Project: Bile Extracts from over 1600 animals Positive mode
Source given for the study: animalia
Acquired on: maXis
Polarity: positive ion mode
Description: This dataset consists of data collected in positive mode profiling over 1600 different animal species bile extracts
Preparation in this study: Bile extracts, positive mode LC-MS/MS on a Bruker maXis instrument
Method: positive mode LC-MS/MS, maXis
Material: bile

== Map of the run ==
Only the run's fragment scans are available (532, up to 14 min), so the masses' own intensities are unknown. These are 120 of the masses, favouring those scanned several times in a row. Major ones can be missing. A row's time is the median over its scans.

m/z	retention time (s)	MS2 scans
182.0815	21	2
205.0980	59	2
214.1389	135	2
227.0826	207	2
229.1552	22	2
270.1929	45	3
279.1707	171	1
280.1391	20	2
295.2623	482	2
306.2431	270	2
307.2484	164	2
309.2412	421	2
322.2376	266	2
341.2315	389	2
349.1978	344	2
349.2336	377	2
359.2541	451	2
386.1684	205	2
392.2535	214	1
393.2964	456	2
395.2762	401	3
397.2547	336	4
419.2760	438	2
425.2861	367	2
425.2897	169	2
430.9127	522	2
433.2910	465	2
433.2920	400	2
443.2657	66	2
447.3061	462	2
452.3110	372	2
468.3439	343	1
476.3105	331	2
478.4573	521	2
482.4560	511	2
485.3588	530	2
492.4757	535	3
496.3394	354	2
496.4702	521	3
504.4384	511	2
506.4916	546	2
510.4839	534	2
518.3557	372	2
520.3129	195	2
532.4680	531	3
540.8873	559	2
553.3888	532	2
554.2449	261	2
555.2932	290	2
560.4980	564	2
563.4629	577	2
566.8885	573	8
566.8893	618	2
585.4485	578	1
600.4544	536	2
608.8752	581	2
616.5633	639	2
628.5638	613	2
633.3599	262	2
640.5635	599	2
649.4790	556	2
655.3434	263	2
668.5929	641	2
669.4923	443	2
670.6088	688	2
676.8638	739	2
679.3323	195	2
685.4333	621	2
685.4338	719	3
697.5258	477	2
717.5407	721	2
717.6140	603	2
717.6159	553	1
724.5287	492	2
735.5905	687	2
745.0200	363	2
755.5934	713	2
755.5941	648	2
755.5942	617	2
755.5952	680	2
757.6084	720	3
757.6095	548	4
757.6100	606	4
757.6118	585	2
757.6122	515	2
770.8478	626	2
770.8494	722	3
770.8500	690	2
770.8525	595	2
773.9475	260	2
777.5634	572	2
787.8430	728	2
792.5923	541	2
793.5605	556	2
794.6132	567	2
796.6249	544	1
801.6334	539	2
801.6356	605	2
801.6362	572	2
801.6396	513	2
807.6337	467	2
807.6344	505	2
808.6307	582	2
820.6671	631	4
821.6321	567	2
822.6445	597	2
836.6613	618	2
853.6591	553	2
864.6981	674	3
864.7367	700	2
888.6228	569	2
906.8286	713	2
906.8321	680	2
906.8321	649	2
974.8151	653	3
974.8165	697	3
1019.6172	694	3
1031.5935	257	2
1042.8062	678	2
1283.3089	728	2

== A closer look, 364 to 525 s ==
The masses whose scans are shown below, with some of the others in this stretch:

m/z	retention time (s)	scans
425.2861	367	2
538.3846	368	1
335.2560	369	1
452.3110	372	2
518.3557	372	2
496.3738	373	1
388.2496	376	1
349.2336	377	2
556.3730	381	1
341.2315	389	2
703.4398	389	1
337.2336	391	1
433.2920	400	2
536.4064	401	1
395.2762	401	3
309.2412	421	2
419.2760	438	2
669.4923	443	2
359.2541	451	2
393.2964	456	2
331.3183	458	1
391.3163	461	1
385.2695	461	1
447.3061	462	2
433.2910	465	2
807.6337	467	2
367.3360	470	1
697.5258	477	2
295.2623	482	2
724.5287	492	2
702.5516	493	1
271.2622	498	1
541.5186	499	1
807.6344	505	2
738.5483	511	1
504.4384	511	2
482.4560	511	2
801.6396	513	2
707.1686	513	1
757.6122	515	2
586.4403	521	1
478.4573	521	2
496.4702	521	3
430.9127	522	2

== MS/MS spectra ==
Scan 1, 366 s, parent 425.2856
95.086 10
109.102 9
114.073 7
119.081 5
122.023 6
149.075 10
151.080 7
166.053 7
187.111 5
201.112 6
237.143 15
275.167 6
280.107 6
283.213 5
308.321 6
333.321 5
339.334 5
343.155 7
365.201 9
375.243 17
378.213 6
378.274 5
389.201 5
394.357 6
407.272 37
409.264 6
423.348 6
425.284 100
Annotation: Small ions: 109.102 C8H13+, 95.086 C7H11+. Formula candidates: C23H41N2O3S+ 0.09.

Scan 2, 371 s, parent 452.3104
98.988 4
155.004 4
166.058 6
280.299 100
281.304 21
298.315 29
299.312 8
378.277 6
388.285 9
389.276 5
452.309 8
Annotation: Likely the lipid LPE O-17:1 (C22H46NO6P, [M+H]+).

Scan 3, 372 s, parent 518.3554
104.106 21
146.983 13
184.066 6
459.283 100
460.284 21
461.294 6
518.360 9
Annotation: Precursor loses C3H9N to 459.283. A weak lead: LPC O-17:0, C25H54NO6P, [M+Na]+.

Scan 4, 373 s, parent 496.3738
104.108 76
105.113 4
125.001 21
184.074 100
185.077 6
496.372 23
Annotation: Comes out with scan 3, and the two masses fit one molecule, C25H54NO6P, as [M+Na]+ there and [M+H]+ here. Likely the lipid LPC O-17:0 (C25H54NO6P, [M+H]+).

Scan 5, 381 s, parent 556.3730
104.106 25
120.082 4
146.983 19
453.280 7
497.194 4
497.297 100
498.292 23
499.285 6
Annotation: Precursor loses C3H9N to 497.297. Best ion formula, uncertain: C28H56NNaO6P+. Class: Glycerophospholipids.

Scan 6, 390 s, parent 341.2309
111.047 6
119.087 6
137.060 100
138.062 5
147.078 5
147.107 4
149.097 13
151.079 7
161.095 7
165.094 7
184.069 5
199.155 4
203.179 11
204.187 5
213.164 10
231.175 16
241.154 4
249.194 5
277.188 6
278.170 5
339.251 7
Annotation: Best ion formula, uncertain: C19H33O5+.
Possible structures for C19H32O5 [M+H]+ (probability):
11-(4-hydroxy-3-methoxyphenyl)-7-methoxyundecane-1,9-diol, COc1cc(CCC(O)CC(CCCCCCO)OC)ccc1O: 8%
1-(2-hydroxy-5-oxo-2H-furan-3-yl)tridecyl acetate, CCCCCCCCCCCCC(OC(C)=O)C1=CC(=O)OC1O: 3%
other: 89%

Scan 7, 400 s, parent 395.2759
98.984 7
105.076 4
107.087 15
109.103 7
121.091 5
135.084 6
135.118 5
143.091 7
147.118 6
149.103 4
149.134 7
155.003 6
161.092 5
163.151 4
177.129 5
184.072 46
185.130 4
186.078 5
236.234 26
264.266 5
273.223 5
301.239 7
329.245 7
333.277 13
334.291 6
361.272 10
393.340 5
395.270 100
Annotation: Small ions: 143.091 C5H11N4O+, 135.118 C10H15+.

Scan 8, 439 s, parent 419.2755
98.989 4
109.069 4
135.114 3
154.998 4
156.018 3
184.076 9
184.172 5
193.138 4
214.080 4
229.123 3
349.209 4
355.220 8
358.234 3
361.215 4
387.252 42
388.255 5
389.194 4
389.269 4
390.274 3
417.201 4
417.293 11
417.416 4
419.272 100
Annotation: Precursor loses CH4O to 387.252. Ion formula C23H40NaO5+; adduct and structure open. A better scan would help confirm this.

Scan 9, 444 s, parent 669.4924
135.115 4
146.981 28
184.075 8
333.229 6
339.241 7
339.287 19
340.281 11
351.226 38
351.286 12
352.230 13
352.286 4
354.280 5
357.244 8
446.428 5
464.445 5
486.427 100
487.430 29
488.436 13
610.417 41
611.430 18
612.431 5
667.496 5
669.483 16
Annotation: Precursor loses C3H9N to 610.417. Likely formula C35H71N2O6P ([M+Na]+, ion C35H71N2NaO6P+). Class: Sphingolipids. A better scan would help confirm this.

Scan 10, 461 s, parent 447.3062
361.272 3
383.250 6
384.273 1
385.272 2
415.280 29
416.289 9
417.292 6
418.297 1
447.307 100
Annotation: Precursor loses CH4O to 415.280. Formula candidates: C22H43N2O7+ 0.12.

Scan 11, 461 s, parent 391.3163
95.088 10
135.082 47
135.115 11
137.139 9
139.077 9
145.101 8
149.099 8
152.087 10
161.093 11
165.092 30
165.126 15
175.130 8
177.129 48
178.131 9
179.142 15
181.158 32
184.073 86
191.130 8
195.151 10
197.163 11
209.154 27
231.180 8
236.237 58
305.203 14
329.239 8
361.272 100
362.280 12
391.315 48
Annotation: No confident match or formula.

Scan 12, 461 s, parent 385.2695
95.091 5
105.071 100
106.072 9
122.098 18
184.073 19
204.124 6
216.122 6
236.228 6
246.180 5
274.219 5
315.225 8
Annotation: Small ions: 122.098 C8H12N+. Formula candidates: C20H37N2O5+ 0.25.

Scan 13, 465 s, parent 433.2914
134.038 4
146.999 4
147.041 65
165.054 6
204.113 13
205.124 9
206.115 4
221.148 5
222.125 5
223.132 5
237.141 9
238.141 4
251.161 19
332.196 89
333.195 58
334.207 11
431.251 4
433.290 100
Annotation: Best ion formula, uncertain: C26H41O5+. Another ion of the same compound would help confirm this.

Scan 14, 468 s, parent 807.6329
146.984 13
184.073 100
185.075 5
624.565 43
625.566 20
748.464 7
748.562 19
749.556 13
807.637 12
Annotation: Precursor loses C3H9N to 748.562. Best ion formula, uncertain: C45H89N2NaO6P+.

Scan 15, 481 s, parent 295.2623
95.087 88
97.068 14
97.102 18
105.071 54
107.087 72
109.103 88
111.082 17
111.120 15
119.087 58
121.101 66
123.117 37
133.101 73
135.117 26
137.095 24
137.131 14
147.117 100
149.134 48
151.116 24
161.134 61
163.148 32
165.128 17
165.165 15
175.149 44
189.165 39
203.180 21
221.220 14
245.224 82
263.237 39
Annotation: Precursor loses CH4O to 263.237. Ion formula C19H35O2+; adduct and structure open. Class: Fatty Acyls.

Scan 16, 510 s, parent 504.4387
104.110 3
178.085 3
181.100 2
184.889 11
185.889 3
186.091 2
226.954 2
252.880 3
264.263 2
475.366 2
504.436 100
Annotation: Ion formula C30H59NNaO3+; adduct and structure open. Another ion of the same compound would help confirm this.

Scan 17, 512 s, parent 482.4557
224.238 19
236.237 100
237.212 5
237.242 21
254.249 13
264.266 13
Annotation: Likely the lipid Cer 30:1;O2 (C30H59NO3, [M+H]+).

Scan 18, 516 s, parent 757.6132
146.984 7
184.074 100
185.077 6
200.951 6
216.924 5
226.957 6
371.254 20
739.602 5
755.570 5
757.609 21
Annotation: Best ion formula, uncertain: C43H86N2O6P+.

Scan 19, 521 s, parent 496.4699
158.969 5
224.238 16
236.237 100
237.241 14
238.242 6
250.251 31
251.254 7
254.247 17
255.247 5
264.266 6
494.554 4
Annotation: A weak lead: Cer 31:1;O2, C31H61NO3, [M+H]+.

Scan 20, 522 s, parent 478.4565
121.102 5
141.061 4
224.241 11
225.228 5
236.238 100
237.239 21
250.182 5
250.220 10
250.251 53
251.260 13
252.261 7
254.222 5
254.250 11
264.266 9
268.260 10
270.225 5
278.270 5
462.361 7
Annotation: Comes out with scan 19, and together they fit one molecule, C31H61NO3, as [M+H]+ there and [M+H-H2O]+ here. Likely the lipid Cer 31:1;O2 (C31H61NO3, [M+H-H2O]+). A better scan would help confirm this.

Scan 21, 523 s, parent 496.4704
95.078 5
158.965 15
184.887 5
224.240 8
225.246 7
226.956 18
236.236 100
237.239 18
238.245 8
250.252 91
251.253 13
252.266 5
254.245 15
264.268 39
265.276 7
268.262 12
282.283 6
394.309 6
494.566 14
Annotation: Comes out with scan 20, and the two masses fit one molecule, C31H61NO3, as [M+H-H2O]+ there and [M+H]+ here. So this ion is probably C31H62NO3+.

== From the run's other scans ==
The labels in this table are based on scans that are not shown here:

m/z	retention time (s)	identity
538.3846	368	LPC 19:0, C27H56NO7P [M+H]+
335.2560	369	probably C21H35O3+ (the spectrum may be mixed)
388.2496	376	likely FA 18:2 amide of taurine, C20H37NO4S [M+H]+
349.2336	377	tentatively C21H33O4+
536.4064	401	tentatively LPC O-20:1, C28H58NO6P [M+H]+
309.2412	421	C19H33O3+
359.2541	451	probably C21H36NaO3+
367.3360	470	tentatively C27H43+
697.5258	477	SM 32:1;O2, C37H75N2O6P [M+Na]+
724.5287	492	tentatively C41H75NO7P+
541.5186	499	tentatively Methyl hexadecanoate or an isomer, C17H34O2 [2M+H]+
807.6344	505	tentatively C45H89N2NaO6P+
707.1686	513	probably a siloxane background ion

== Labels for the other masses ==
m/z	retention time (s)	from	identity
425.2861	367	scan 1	no label
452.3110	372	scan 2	likely LPE O-17:1, C22H46NO6P [M+H]+
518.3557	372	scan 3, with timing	probably [M+Na]+ of the molecule that gives 496.3738 (likely LPC O-17:0)
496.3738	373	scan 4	likely LPC O-17:0, C25H54NO6P [M+H]+
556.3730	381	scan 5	tentatively C28H56NNaO6P+
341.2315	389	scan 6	tentatively C19H33O5+
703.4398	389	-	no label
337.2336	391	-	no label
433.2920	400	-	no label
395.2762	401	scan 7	no label
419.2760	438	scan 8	probably C23H40NaO5+
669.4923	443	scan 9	probably C35H71N2O6P [M+Na]+
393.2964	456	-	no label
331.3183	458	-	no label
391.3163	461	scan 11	no label
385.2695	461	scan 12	no label
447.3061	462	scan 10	no label
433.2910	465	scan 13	tentatively C26H41O5+
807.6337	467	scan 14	tentatively C45H89N2NaO6P+
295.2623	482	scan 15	C19H35O2+
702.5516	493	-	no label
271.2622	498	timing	probably [M+H]+ of the molecule that gives 541.5186 (tentatively Methyl hexadecanoate or an isomer)
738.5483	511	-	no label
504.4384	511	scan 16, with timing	probably [M+Na]+ of the molecule that gives 482.4560 (likely Cer 30:1;O2)
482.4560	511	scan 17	likely Cer 30:1;O2, C30H59NO3 [M+H]+
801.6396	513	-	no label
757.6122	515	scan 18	tentatively C43H86N2O6P+
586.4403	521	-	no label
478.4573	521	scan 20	likely Cer 31:1;O2, C31H61NO3 [M+H-H2O]+
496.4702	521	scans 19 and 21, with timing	probably [M+H]+ of the molecule that gives 478.4573 (likely Cer 31:1;O2)
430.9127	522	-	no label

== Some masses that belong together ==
- At 373 s, 2 masses probably come from one molecule, likely LPC O-17:0 (C25H54NO6P): 496.3738 [M+H]+ and 518.3557 [M+Na]+.
- At 499 s, 2 masses probably come from one molecule, tentatively Methyl hexadecanoate or an isomer (C17H34O2): 541.5186 [2M+H]+ and 271.2622 [M+H]+.
- At 511 s, 2 masses probably come from one molecule, likely Cer 30:1;O2 (C30H59NO3): 482.4560 [M+H]+ and 504.4384 [M+Na]+.
- At 521 s, 2 masses probably come from one molecule, likely Cer 31:1;O2 (C31H61NO3): 478.4573 [M+H-H2O]+ and 496.4702 [M+H]+.